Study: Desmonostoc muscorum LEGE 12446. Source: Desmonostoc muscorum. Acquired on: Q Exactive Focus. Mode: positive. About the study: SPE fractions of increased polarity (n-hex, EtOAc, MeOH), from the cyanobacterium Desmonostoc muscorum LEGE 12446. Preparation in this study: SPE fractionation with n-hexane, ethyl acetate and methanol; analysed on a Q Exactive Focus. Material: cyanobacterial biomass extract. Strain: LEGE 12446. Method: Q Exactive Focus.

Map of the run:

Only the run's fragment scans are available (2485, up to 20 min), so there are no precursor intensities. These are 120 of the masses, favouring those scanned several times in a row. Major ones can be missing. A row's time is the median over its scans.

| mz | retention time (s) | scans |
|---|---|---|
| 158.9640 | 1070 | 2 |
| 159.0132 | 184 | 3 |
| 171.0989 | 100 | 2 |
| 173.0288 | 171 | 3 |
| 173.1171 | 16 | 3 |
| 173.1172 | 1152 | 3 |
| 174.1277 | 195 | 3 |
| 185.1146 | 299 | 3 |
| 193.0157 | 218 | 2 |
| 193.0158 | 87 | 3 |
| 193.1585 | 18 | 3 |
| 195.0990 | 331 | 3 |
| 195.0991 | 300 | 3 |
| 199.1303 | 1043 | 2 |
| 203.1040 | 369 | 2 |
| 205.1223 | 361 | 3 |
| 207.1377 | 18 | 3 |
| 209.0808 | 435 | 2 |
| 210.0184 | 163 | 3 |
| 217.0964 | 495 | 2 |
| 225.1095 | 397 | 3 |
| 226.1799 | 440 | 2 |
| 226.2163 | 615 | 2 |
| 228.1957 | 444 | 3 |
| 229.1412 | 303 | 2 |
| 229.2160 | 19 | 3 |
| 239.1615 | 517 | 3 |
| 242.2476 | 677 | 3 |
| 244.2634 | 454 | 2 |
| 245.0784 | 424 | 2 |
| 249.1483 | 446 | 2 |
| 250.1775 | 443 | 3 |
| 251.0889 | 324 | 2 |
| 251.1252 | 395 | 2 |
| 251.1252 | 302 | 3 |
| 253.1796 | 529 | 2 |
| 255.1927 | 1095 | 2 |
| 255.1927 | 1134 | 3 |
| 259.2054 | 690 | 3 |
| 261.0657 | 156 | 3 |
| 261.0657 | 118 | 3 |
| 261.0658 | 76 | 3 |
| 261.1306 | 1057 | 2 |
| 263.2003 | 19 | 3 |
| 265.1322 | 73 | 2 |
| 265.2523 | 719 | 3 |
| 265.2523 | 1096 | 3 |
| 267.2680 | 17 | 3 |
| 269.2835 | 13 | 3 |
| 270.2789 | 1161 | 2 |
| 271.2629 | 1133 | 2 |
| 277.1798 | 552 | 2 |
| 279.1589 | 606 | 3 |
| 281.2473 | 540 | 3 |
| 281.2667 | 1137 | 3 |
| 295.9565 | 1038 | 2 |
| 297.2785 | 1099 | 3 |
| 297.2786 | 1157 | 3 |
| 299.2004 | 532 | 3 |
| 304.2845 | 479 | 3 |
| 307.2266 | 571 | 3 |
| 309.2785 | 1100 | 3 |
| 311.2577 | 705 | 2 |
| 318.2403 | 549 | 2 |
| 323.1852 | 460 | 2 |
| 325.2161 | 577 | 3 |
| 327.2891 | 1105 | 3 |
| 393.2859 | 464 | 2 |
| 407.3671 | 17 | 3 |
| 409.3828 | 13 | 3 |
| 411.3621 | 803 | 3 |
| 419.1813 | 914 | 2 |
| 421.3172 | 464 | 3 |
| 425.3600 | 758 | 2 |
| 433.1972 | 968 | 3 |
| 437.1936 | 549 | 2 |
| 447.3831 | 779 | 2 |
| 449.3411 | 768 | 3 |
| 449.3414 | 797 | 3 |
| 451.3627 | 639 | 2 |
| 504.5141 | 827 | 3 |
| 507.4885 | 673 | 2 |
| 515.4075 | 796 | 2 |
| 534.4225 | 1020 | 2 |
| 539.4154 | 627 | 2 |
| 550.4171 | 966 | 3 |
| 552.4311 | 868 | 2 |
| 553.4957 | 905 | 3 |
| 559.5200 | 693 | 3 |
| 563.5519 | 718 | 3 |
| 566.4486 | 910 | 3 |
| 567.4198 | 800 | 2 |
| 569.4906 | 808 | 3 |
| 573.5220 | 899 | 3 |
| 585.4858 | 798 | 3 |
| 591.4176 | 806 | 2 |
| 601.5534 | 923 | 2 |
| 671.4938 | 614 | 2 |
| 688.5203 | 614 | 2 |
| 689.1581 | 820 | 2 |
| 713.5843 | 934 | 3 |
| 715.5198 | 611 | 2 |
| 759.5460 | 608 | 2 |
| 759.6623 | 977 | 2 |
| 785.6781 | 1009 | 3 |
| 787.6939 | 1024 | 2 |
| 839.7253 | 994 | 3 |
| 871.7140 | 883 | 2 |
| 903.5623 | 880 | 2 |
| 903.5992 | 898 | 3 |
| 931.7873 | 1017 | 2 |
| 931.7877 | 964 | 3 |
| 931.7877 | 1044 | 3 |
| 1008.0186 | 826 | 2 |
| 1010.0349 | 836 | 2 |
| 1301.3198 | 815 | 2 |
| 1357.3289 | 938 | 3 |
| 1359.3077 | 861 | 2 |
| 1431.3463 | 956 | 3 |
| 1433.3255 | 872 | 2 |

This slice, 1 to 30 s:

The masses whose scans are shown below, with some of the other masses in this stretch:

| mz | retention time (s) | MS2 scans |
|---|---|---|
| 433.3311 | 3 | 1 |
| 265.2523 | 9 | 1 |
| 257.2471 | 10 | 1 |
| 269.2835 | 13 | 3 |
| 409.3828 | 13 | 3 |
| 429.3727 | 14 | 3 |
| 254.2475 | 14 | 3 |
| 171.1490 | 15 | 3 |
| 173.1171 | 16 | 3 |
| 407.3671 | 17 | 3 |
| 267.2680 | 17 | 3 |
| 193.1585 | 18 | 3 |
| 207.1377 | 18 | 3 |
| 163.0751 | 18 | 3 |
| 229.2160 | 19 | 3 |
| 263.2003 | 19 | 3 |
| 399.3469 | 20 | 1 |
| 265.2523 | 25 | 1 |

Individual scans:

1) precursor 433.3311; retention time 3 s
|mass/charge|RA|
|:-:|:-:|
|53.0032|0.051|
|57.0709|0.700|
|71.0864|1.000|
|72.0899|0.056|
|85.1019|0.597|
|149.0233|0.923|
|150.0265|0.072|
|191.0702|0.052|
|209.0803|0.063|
Likely formula C27H44O4 ([M+H]+, ion C27H45O4+). Confidence 0.91. Class: Benzene and substituted derivatives.
Peaks: 149.0233 = C8H5O3+; 85.1019 = C6H13+; 71.0864 = C5H11+; 57.0709 = C4H9+; 53.0032 = C3HO+
Candidates for C27H44O4 [M+H]+, with the chance of each: CC(C)CCCCCCCOC(=O)c1ccccc1C(=O)OCCCCCCC(C)C: 14%; 2-O-decyl 1-O-nonyl benzene-1,2-dicarboxylate, CCCCCCCCCCOC(=O)c1ccccc1C(=O)OCCCCCCCCC: 9%; other: 77%

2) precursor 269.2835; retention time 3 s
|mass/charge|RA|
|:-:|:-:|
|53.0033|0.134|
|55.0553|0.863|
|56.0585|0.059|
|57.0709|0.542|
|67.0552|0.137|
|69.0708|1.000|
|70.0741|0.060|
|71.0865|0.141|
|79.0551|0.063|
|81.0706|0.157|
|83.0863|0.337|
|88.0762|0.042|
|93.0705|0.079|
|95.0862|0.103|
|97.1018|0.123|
Likely formula C18H36O ([M+H]+, ion C18H37O+). Confidence 0.81.
Peaks: 97.1018 = C7H13+ (loss of C11H24O); 95.0862 = C7H11+; 83.0863 = C6H11+ (loss of C12H26O); 81.0706 = C6H9+; 71.0865 = C5H11+ (loss of C13H26O); 69.0708 = C5H9+; 67.0552 = C5H7+; 57.0709 = C4H9+; 55.0553 = C4H7+

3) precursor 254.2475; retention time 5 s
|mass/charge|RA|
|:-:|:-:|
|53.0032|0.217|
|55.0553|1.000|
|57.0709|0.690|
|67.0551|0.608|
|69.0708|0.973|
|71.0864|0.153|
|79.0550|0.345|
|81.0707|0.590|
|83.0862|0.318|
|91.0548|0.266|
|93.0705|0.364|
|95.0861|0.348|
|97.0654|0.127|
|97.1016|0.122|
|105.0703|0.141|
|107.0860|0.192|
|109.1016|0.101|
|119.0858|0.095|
The ion is C16H32NO+. Confidence 1.00.
Peaks: 119.0858 = C9H11+; 109.1016 = C8H13+ (loss of C8H19NO); 107.0860 = C8H11+; 105.0703 = C8H9+; 97.1016 = C7H13+ (loss of C9H19NO); 97.0654 = C6H9O+ (loss of C10H23N); 95.0861 = C7H11+ (loss of C9H21NO); 93.0705 = C7H9+; 91.0548 = C7H7+; 83.0862 = C6H11+ (loss of C10H21NO); 81.0707 = C6H9+ (loss of C10H23NO); 79.0550 = C6H7+; 71.0864 = C5H11+ (loss of C11H21NO); 69.0708 = C5H9+ (loss of C11H23NO); 67.0551 = C5H7+ (loss of C11H25NO); 57.0709 = C4H9+ (loss of C12H23NO); 55.0553 = C4H7+ (loss of C12H25NO); 53.0032 = C3HO+

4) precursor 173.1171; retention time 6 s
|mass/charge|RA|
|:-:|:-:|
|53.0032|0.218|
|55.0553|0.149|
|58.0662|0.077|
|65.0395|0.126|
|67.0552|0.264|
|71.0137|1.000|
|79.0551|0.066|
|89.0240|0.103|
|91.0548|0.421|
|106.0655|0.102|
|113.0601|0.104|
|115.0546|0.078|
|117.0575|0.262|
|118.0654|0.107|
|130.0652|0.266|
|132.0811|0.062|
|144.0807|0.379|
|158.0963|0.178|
Likely formula C9H16O3 ([M+H]+, ion C9H17O3+). Confidence 0.96.
Peaks: 113.0601 = C6H9O2+ (loss of C3H8O); 91.0548 = C7H7+; 89.0240 = C3H5O3+ (loss of C6H12); 79.0551 = C6H7+; 71.0137 = C3H3O2+ (loss of C6H14O); 67.0552 = C5H7+ (loss of C4H10O3); 65.0395 = C5H5+; 55.0553 = C4H7+ (loss of C5H10O3); 53.0032 = C3HO+

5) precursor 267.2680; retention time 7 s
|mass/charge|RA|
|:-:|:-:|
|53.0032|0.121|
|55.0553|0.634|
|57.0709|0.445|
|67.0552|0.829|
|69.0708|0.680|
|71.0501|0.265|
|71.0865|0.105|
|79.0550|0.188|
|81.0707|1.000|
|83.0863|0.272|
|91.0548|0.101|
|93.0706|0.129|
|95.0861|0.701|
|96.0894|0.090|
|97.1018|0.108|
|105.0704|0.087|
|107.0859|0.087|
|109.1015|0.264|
Tentatively the lipid FOH 18:2 (C18H34O, [M+H]+). Confidence 0.50.
Peaks: 109.1015 = C8H13+ (loss of C10H22O); 107.0859 = C8H11+; 97.1018 = C7H13+ (loss of C11H22O); 95.0861 = C7H11+ (loss of C11H24O); 93.0706 = C7H9+; 83.0863 = C6H11+ (loss of C12H24O); 81.0707 = C6H9+ (loss of C12H26O); 79.0550 = C6H7+; 71.0865 = C5H11+ (loss of C13H24O); 71.0501 = C4H7O+ (loss of C14H28); 69.0708 = C5H9+ (loss of C13H26O); 67.0552 = C5H7+; 57.0709 = C4H9+; 55.0553 = C4H7+

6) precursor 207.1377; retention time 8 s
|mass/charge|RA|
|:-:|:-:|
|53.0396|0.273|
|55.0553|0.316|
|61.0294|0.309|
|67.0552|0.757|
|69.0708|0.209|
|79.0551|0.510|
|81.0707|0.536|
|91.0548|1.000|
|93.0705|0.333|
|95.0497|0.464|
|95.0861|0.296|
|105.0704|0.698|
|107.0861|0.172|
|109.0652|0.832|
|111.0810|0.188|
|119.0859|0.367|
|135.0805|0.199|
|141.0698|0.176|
Likely formula C13H18O2 ([M+H]+, ion C13H19O2+). Confidence 0.91.
Peaks: 141.0698 = C11H9+; 135.0805 = C9H11O+ (loss of C4H8O); 119.0859 = C9H11+ (loss of C4H8O2); 111.0810 = C7H11O+ (loss of C6H8O); 109.0652 = C7H9O+ (loss of C6H10O); 107.0861 = C8H11+ (loss of C5H8O2); 105.0704 = C8H9+ (loss of C5H10O2); 95.0861 = C7H11+ (loss of C6H8O2); 95.0497 = C6H7O+ (loss of C7H12O); 93.0705 = C7H9+ (loss of C6H10O2); 91.0548 = C7H7+ (loss of C6H12O2); 81.0707 = C6H9+ (loss of C7H10O2); 79.0551 = C6H7+ (loss of C7H12O2); 69.0708 = C5H9+ (loss of C8H10O2); 67.0552 = C5H7+ (loss of C8H12O2); 61.0294 = C2H5O2+ (loss of C11H14); 55.0553 = C4H7+ (loss of C9H12O2); 53.0396 = C4H5+ (loss of C9H14O2)

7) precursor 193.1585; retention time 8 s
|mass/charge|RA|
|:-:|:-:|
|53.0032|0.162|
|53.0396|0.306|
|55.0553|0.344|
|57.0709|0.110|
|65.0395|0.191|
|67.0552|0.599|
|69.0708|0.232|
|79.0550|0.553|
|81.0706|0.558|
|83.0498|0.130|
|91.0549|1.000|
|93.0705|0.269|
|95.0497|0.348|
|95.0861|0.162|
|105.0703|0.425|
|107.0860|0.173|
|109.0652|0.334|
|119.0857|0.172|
Likely formula C13H20O ([M+H]+, ion C13H21O+). Confidence 0.91.
Peaks: 119.0857 = C9H11+ (loss of C4H10O); 109.0652 = C7H9O+ (loss of C6H12); 107.0860 = C8H11+ (loss of C5H10O); 105.0703 = C8H9+ (loss of C5H12O); 95.0861 = C7H11+ (loss of C6H10O); 95.0497 = C6H7O+ (loss of C7H14); 93.0705 = C7H9+ (loss of C6H12O); 91.0549 = C7H7+ (loss of C6H14O); 83.0498 = C5H7O+ (loss of C8H14); 81.0706 = C6H9+ (loss of C7H12O); 79.0550 = C6H7+ (loss of C7H14O); 69.0708 = C5H9+ (loss of C8H12O); 67.0552 = C5H7+ (loss of C8H14O); 65.0395 = C5H5+ (loss of C8H16O); 57.0709 = C4H9+ (loss of C9H12O); 55.0553 = C4H7+ (loss of C9H14O); 53.0396 = C4H5+ (loss of C9H16O); 53.0032 = C3HO+ (loss of C10H20)
Candidates for C13H20O [M+H]+, with the chance of each: Ionone, CC(=O)C=CC1C(C)=CCCC1(C)C: 8%; 11-methyldodeca-3,5,7-trien-2-one, CC(=O)C=CC=CC=CCCC(C)C: 4%; trideca-3,5,7-trien-2-one, CCCCCC=CC=CC=CC(C)=O: 3%; other: 85%

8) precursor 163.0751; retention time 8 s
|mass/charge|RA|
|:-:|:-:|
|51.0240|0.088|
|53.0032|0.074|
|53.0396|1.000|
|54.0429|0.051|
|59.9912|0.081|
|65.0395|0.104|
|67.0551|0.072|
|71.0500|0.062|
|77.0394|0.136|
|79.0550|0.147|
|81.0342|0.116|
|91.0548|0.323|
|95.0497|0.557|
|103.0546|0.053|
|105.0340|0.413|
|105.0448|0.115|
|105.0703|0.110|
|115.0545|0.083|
Likely formula C10H10O2 ([M+H]+, ion C10H11O2+). Confidence 0.73.
Peaks: 115.0545 = C9H7+ (loss of CH4O2); 105.0703 = C8H9+ (loss of C2H2O2); 105.0340 = C7H5O+ (loss of C3H6O); 103.0546 = C8H7+ (loss of C2H4O2); 95.0497 = C6H7O+ (loss of C4H4O); 91.0548 = C7H7+ (loss of C3H4O2); 81.0342 = C5H5O+ (loss of C5H6O); 79.0550 = C6H7+ (loss of C4H4O2); 77.0394 = C6H5+ (loss of C4H6O2); 71.0500 = C4H7O+ (loss of C6H4O); 67.0551 = C5H7+ (loss of C5H4O2); 65.0395 = C5H5+ (loss of C5H6O2); 53.0396 = C4H5+ (loss of C6H6O2); 53.0032 = C3HO+ (loss of C7H10O); 51.0240 = C4H3+ (loss of C6H8O2)
Candidates for C10H10O2 [M+H]+, with the chance of each: Allyl benzoate, C=CCOC(=O)c1ccccc1: 8%; 2-(oxiran-2-yl)-1-phenylethanone, O=C(CC1CO1)c1ccccc1: 6%; other: 86%

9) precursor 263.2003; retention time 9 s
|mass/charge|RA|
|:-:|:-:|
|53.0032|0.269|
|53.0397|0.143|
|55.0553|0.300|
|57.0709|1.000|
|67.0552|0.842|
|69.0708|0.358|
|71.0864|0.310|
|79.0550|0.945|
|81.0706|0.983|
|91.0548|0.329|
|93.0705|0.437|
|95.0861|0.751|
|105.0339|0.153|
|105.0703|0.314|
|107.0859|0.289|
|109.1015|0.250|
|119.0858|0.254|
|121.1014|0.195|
The ion is C17H27O2+. Confidence 1.00.
Peaks: 121.1014 = C9H13+ (loss of C8H14O2); 119.0858 = C9H11+ (loss of C8H16O2); 109.1015 = C8H13+ (loss of C9H14O2); 107.0859 = C8H11+ (loss of C9H16O2); 105.0703 = C8H9+ (loss of C9H18O2); 105.0339 = C7H5O+ (loss of C10H22O); 95.0861 = C7H11+ (loss of C10H16O2); 93.0705 = C7H9+ (loss of C10H18O2); 91.0548 = C7H7+ (loss of C10H20O2); 81.0706 = C6H9+ (loss of C11H18O2); 79.0550 = C6H7+ (loss of C11H20O2); 71.0864 = C5H11+ (loss of C12H16O2); 69.0708 = C5H9+ (loss of C12H18O2); 67.0552 = C5H7+ (loss of C12H20O2); 57.0709 = C4H9+; 55.0553 = C4H7+; 53.0397 = C4H5+; 53.0032 = C3HO+

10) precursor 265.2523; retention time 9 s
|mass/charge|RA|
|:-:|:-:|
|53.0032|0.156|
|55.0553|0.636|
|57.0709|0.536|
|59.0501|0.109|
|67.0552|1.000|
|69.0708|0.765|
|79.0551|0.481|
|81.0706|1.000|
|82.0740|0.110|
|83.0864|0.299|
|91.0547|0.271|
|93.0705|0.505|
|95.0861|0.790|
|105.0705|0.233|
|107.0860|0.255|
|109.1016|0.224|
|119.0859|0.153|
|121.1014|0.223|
The ion is C18H33O+. Confidence 1.00.
Peaks: 121.1014 = C9H13+ (loss of C9H20O); 119.0859 = C9H11+; 109.1016 = C8H13+ (loss of C10H20O); 107.0860 = C8H11+ (loss of C10H22O); 105.0705 = C8H9+; 95.0861 = C7H11+ (loss of C11H22O); 93.0705 = C7H9+ (loss of C11H24O); 91.0547 = C7H7+; 83.0864 = C6H11+ (loss of C12H22O); 81.0706 = C6H9+ (loss of C12H24O); 79.0551 = C6H7+ (loss of C12H26O); 69.0708 = C5H9+ (loss of C13H24O); 67.0552 = C5H7+ (loss of C13H26O); 59.0501 = C3H7O+; 57.0709 = C4H9+; 55.0553 = C4H7+; 53.0032 = C3HO+

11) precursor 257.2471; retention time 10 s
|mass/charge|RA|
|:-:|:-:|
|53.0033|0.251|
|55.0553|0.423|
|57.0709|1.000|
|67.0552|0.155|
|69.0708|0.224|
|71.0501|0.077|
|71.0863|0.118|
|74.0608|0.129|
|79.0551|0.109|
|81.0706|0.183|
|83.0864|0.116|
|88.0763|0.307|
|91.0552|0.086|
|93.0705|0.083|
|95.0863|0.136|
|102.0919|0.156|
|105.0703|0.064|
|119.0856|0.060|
Likely formula C16H32O2 ([M+H]+, ion C16H33O2+). Confidence 1.00.
Peaks: 95.0863 = C7H11+; 93.0705 = C7H9+; 83.0864 = C6H11+ (loss of C10H22O2); 81.0706 = C6H9+; 79.0551 = C6H7+; 71.0863 = C5H11+ (loss of C11H22O2); 71.0501 = C4H7O+ (loss of C12H26O); 69.0708 = C5H9+ (loss of C11H24O2); 67.0552 = C5H7+; 57.0709 = C4H9+; 55.0553 = C4H7+
Candidates for C16H32O2 [M+H]+, with the chance of each: Palmitic acid, CCCCCCCCCCCCCCCC(=O)O: 48%; 2,3-dimethyltetradecanoic acid, CCCCCCCCCCCC(C)C(C)C(=O)O: 4%; other: 48%

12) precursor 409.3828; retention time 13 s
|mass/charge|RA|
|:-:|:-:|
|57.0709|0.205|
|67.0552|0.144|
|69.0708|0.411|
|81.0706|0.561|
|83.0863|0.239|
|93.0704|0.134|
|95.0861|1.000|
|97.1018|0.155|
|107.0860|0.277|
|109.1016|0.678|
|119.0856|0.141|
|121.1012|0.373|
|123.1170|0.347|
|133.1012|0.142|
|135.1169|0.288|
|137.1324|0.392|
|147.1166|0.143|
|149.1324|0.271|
The ion is C30H49+. Confidence 1.00.
Peaks: 149.1324 = C11H17+; 137.1324 = C10H17+; 135.1169 = C10H15+; 133.1012 = C10H13+; 123.1170 = C9H15+; 121.1012 = C9H13+; 119.0856 = C9H11+; 109.1016 = C8H13+; 107.0860 = C8H11+; 97.1018 = C7H13+; 95.0861 = C7H11+; 93.0704 = C7H9+; 83.0863 = C6H11+; 81.0706 = C6H9+; 69.0708 = C5H9+; 67.0552 = C5H7+; 57.0709 = C4H9+

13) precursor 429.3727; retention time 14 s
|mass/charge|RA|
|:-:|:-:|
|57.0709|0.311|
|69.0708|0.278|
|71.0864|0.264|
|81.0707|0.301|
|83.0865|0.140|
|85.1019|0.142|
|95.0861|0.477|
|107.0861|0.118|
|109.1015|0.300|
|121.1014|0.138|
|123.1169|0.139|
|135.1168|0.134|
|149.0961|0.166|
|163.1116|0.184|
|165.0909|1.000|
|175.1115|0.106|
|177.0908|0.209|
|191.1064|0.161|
Tentative composition C29H49O2+. Confidence 0.60.
Peaks: 165.0909 = C10H13O2+; 149.0961 = C10H13O+; 135.1168 = C10H15+; 123.1169 = C9H15+; 121.1014 = C9H13+; 109.1015 = C8H13+; 107.0861 = C8H11+; 95.0861 = C7H11+; 85.1019 = C6H13+; 83.0865 = C6H11+; 81.0707 = C6H9+; 71.0864 = C5H11+; 69.0708 = C5H9+; 57.0709 = C4H9+
Candidates, with the chance of each: Cc1c(C)c2c(c(C)c1O)C=CC(C)(CCCC(C)CCCC(C)CCCC(C)C)O2 as [M+H]+: 20%; Tocopherylquinone, CC1=C(C)C(=O)C(CCC(C)(O)CCCC(C)CCCC(C)CCCC(C)C)=C(C)C1=O as [M+H-H2O]+: 6%; Cc1c(C)c2c(c(C)c1O)CCC(C)(CCCC(C)CCCC(C)CCCC(C)(C)O)O2 as [M+H-H2O]+: 4%; other: 70%

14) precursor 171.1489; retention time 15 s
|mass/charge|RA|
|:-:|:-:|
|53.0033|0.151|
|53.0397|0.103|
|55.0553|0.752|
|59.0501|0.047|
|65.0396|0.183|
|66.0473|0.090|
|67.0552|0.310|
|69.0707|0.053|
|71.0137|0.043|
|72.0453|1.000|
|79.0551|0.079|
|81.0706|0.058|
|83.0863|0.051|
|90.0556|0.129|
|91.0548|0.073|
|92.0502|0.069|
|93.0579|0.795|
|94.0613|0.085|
Likely formula C9H18N2O ([M+H]+, ion C9H19N2O+). Confidence 0.91.
Peaks: 93.0579 = C6H7N+•; 92.0502 = C6H6N+; 91.0548 = C7H7+; 83.0863 = C6H11+ (loss of C3H8N2O); 81.0706 = C6H9+ (loss of C3H10N2O); 79.0551 = C6H7+; 72.0453 = C3H6NO+ (loss of C6H13N); 69.0707 = C5H9+ (loss of C4H10N2O); 67.0552 = C5H7+ (loss of C4H12N2O); 65.0396 = C5H5+; 59.0501 = C3H7O+ (loss of C6H12N2); 55.0553 = C4H7+ (loss of C5H12N2O); 53.0397 = C4H5+ (loss of C5H14N2O); 53.0033 = C3HO+
Candidates for C9H18N2O [M+H]+, with the chance of each: 3-Cyclohexyl-1,1-dimethylurea, CN(C)C(=O)NC1CCCCC1: 23%; other: 77%

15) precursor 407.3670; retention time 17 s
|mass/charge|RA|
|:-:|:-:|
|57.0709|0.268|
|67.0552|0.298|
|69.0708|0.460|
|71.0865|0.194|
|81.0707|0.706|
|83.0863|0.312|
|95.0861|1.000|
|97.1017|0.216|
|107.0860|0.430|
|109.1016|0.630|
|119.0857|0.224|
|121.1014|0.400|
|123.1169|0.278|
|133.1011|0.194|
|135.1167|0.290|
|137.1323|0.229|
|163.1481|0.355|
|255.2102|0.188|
The ion is C30H47+. Confidence 0.97.
Peaks: 163.1481 = C12H19+; 137.1323 = C10H17+; 135.1167 = C10H15+; 133.1011 = C10H13+; 123.1169 = C9H15+; 121.1014 = C9H13+; 119.0857 = C9H11+; 109.1016 = C8H13+; 107.0860 = C8H11+; 97.1017 = C7H13+; 95.0861 = C7H11+; 83.0863 = C6H11+; 81.0707 = C6H9+; 71.0865 = C5H11+; 69.0708 = C5H9+; 67.0552 = C5H7+; 57.0709 = C4H9+

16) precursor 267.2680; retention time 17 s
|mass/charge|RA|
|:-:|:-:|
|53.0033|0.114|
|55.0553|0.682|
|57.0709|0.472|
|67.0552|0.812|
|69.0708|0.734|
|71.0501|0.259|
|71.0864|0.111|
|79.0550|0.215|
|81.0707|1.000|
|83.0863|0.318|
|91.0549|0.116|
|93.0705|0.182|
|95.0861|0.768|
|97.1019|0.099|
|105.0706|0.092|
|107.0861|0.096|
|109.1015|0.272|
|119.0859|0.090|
Tentatively the lipid FOH 18:2 (C18H34O, [M+H]+). Confidence 0.50.
Peaks: 109.1015 = C8H13+ (loss of C10H22O); 107.0861 = C8H11+; 97.1019 = C7H13+ (loss of C11H22O); 95.0861 = C7H11+ (loss of C11H24O); 93.0705 = C7H9+; 83.0863 = C6H11+ (loss of C12H24O); 81.0707 = C6H9+ (loss of C12H26O); 79.0550 = C6H7+; 71.0864 = C5H11+ (loss of C13H24O); 71.0501 = C4H7O+ (loss of C14H28); 69.0708 = C5H9+ (loss of C13H26O); 67.0552 = C5H7+; 57.0709 = C4H9+; 55.0553 = C4H7+

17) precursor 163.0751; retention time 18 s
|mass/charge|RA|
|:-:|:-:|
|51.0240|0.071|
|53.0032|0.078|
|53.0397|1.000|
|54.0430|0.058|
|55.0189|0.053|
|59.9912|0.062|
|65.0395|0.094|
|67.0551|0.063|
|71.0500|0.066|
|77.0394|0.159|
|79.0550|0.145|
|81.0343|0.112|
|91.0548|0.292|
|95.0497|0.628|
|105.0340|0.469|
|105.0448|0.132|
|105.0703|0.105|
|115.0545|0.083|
Likely formula C10H10O2 ([M+H]+, ion C10H11O2+). Confidence 0.73.
Peaks: 115.0545 = C9H7+ (loss of CH4O2); 105.0703 = C8H9+ (loss of C2H2O2); 105.0340 = C7H5O+ (loss of C3H6O); 95.0497 = C6H7O+ (loss of C4H4O); 91.0548 = C7H7+ (loss of C3H4O2); 81.0343 = C5H5O+ (loss of C5H6O); 79.0550 = C6H7+ (loss of C4H4O2); 77.0394 = C6H5+ (loss of C4H6O2); 71.0500 = C4H7O+ (loss of C6H4O); 67.0551 = C5H7+ (loss of C5H4O2); 65.0395 = C5H5+ (loss of C5H6O2); 55.0189 = C3H3O+ (loss of C7H8O); 53.0397 = C4H5+ (loss of C6H6O2); 53.0032 = C3HO+ (loss of C7H10O); 51.0240 = C4H3+ (loss of C6H8O2)
Candidates for C10H10O2 [M+H]+, with the chance of each: Allyl benzoate, C=CCOC(=O)c1ccccc1: 8%; 2-(oxiran-2-yl)-1-phenylethanone, O=C(CC1CO1)c1ccccc1: 6%; other: 86%

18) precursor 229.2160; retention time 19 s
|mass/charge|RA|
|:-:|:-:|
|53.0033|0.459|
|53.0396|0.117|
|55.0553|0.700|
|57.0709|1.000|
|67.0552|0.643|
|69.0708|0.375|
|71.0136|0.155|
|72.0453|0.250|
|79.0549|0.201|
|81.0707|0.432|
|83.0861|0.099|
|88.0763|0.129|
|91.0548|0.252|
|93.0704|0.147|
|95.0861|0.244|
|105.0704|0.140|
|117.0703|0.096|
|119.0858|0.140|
Likely formula C14H28O2 ([M+H]+, ion C14H29O2+). Confidence 0.91.
Peaks: 95.0861 = C7H11+; 93.0704 = C7H9+; 83.0861 = C6H11+ (loss of C8H18O2); 81.0707 = C6H9+; 79.0549 = C6H7+; 69.0708 = C5H9+ (loss of C9H20O2); 67.0552 = C5H7+; 57.0709 = C4H9+ (loss of C10H20O2); 55.0553 = C4H7+ (loss of C10H22O2); 53.0396 = C4H5+

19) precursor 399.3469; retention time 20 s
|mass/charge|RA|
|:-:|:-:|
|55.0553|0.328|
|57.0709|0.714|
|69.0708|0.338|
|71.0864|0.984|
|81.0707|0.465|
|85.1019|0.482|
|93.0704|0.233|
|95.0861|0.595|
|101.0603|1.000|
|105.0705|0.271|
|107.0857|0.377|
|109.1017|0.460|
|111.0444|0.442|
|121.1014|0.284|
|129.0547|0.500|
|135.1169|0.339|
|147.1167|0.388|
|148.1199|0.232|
Likely formula C24H46O4 ([M+H]+, ion C24H47O4+). Confidence 0.99. Class: Fatty Acyls.
Peaks: 147.1167 = C11H15+; 135.1169 = C10H15+; 129.0547 = C6H9O3+; 121.1014 = C9H13+; 111.0444 = C6H7O2+; 109.1017 = C8H13+; 107.0857 = C8H11+; 105.0705 = C8H9+; 101.0603 = C5H9O2+; 95.0861 = C7H11+; 93.0704 = C7H9+; 85.1019 = C6H13+; 81.0707 = C6H9+; 71.0864 = C5H11+; 69.0708 = C5H9+; 57.0709 = C4H9+; 55.0553 = C4H7+
Candidates for C24H46O4 [M+H]+, with the chance of each: 6-(16-methylheptadecoxy)-6-oxohexanoic acid, CC(C)CCCCCCCCCCCCCCCOC(=O)CCCCC(=O)O: 6%; bis(7-methyloctyl) hexanedioate, CC(C)CCCCCCOC(=O)CCCCC(=O)OCCCCCCC(C)C: 4%; other: 90%

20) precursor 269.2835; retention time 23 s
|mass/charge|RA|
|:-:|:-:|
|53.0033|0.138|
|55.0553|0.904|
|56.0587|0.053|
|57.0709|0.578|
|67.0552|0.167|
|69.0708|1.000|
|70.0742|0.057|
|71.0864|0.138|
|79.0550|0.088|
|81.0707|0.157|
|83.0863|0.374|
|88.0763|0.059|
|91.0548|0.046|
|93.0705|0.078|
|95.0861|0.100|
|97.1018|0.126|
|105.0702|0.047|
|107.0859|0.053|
Likely formula C18H36O ([M+H]+, ion C18H37O+). Confidence 0.81.
Peaks: 97.1018 = C7H13+ (loss of C11H24O); 95.0861 = C7H11+; 83.0863 = C6H11+ (loss of C12H26O); 81.0707 = C6H9+; 71.0864 = C5H11+ (loss of C13H26O); 69.0708 = C5H9+; 67.0552 = C5H7+; 57.0709 = C4H9+; 55.0553 = C4H7+

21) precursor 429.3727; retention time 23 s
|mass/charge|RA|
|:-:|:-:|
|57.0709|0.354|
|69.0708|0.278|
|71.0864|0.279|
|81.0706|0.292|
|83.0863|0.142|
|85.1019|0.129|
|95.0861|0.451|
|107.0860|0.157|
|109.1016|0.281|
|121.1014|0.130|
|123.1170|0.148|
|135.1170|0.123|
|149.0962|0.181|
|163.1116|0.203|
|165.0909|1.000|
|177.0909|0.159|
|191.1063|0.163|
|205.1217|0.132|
Tentative composition C29H49O2+. Confidence 0.60. Class: Prenol lipids.
Peaks: 165.0909 = C10H13O2+; 149.0962 = C10H13O+; 135.1170 = C10H15+; 123.1170 = C9H15+; 121.1014 = C9H13+; 109.1016 = C8H13+; 107.0860 = C8H11+; 95.0861 = C7H11+; 85.1019 = C6H13+; 83.0863 = C6H11+; 81.0706 = C6H9+; 71.0864 = C5H11+; 69.0708 = C5H9+; 57.0709 = C4H9+
Candidates, with the chance of each: Cc1c(C)c2c(c(C)c1O)C=CC(C)(CCCC(C)CCCC(C)CCCC(C)C)O2 as [M+H]+: 20%; Tocopherylquinone, CC1=C(C)C(=O)C(CCC(C)(O)CCCC(C)CCCC(C)CCCC(C)C)=C(C)C1=O as [M+H-H2O]+: 6%; Cc1c(C)c2c(c(C)c1O)CCC(C)(CCCC(C)CCCC(C)CCCC(C)(C)O)O2 as [M+H-H2O]+: 4%; other: 70%

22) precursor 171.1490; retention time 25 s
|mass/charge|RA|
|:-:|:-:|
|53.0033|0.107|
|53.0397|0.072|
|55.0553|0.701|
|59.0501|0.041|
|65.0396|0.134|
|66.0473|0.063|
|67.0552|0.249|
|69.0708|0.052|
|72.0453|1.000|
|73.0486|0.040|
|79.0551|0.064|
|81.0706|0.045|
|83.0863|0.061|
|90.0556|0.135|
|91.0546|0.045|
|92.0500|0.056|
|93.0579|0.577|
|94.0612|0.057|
Tentative composition C9H19N2O+. Confidence 0.68.
Peaks: 93.0579 = C6H7N+•; 92.0500 = C6H6N+; 91.0546 = C7H7+; 83.0863 = C6H11+ (loss of C3H8N2O); 81.0706 = C6H9+ (loss of C3H10N2O); 79.0551 = C6H7+; 72.0453 = C3H6NO+ (loss of C6H13N); 69.0708 = C5H9+ (loss of C4H10N2O); 67.0552 = C5H7+ (loss of C4H12N2O); 65.0396 = C5H5+; 59.0501 = C3H7O+ (loss of C6H12N2); 55.0553 = C4H7+ (loss of C5H12N2O); 53.0397 = C4H5+ (loss of C5H14N2O); 53.0033 = C3HO+
Candidates for C9H18N2O [M+H]+, with the chance of each: 3-Cyclohexyl-1,1-dimethylurea, CN(C)C(=O)NC1CCCCC1: 32%; other: 68%

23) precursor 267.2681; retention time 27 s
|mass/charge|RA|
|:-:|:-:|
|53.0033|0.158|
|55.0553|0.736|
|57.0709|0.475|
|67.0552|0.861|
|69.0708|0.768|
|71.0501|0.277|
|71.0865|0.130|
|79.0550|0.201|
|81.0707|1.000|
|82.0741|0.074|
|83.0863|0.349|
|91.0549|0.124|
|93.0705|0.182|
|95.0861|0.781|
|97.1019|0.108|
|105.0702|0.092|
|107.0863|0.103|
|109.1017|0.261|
Tentatively the lipid FOH 18:2 (C18H34O, [M+H]+). Confidence 0.50.
Peaks: 109.1017 = C8H13+ (loss of C10H22O); 107.0863 = C8H11+; 97.1019 = C7H13+ (loss of C11H22O); 95.0861 = C7H11+ (loss of C11H24O); 93.0705 = C7H9+; 83.0863 = C6H11+ (loss of C12H24O); 81.0707 = C6H9+ (loss of C12H26O); 79.0550 = C6H7+; 71.0865 = C5H11+ (loss of C13H24O); 71.0501 = C4H7O+ (loss of C14H28); 69.0708 = C5H9+ (loss of C13H26O); 67.0552 = C5H7+; 57.0709 = C4H9+; 55.0553 = C4H7+

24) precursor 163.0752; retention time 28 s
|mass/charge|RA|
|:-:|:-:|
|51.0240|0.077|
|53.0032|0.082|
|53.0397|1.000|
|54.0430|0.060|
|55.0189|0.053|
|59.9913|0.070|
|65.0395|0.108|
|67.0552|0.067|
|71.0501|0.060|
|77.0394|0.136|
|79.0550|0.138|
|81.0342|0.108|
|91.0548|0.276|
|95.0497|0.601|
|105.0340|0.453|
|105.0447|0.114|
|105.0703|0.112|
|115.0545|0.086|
Likely formula C10H10O2 ([M+H]+, ion C10H11O2+). Confidence 0.73.
Peaks: 115.0545 = C9H7+ (loss of CH4O2); 105.0703 = C8H9+ (loss of C2H2O2); 105.0340 = C7H5O+ (loss of C3H6O); 95.0497 = C6H7O+ (loss of C4H4O); 91.0548 = C7H7+ (loss of C3H4O2); 81.0342 = C5H5O+ (loss of C5H6O); 79.0550 = C6H7+ (loss of C4H4O2); 77.0394 = C6H5+ (loss of C4H6O2); 71.0501 = C4H7O+ (loss of C6H4O); 67.0552 = C5H7+ (loss of C5H4O2); 65.0395 = C5H5+ (loss of C5H6O2); 55.0189 = C3H3O+ (loss of C7H8O); 53.0397 = C4H5+ (loss of C6H6O2); 53.0032 = C3HO+ (loss of C7H10O); 51.0240 = C4H3+ (loss of C6H8O2)
Candidates for C10H10O2 [M+H]+, with the chance of each: Allyl benzoate, C=CCOC(=O)c1ccccc1: 8%; 2-(oxiran-2-yl)-1-phenylethanone, O=C(CC1CO1)c1ccccc1: 6%; other: 86%

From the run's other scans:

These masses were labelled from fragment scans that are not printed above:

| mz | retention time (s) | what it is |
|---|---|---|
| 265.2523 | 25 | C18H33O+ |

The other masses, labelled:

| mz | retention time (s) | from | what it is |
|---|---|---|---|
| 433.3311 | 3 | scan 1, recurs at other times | probably C27H44O4 [M+H]+ (perhaps background, or a peak's tail) |
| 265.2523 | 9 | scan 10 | C18H33O+ |
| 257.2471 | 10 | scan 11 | probably C16H32O2 [M+H]+ |
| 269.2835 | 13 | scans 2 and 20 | probably C18H36O [M+H]+ |
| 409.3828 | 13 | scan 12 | C30H49+ |
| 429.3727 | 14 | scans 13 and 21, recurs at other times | tentatively C29H49O2+ (perhaps background, or a peak's tail) |
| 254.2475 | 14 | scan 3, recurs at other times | C16H32NO+ (perhaps background, or a peak's tail) |
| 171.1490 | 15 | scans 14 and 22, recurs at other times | probably C9H18N2O [M+H]+ (perhaps background, or a peak's tail) |
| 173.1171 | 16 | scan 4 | probably C9H16O3 [M+H]+ |
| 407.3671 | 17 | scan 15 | C30H47+ |
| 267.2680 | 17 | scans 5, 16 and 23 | tentatively FOH 18:2, C18H34O [M+H]+ |
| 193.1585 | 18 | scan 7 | probably C13H20O [M+H]+ |
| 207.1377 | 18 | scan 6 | probably C13H18O2 [M+H]+ |
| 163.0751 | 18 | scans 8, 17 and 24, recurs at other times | probably C10H10O2 [M+H]+ (perhaps background, or a peak's tail) |
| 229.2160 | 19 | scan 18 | probably C14H28O2 [M+H]+ |
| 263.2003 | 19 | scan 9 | C17H27O2+ |
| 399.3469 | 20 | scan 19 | probably C24H46O4 [M+H]+ |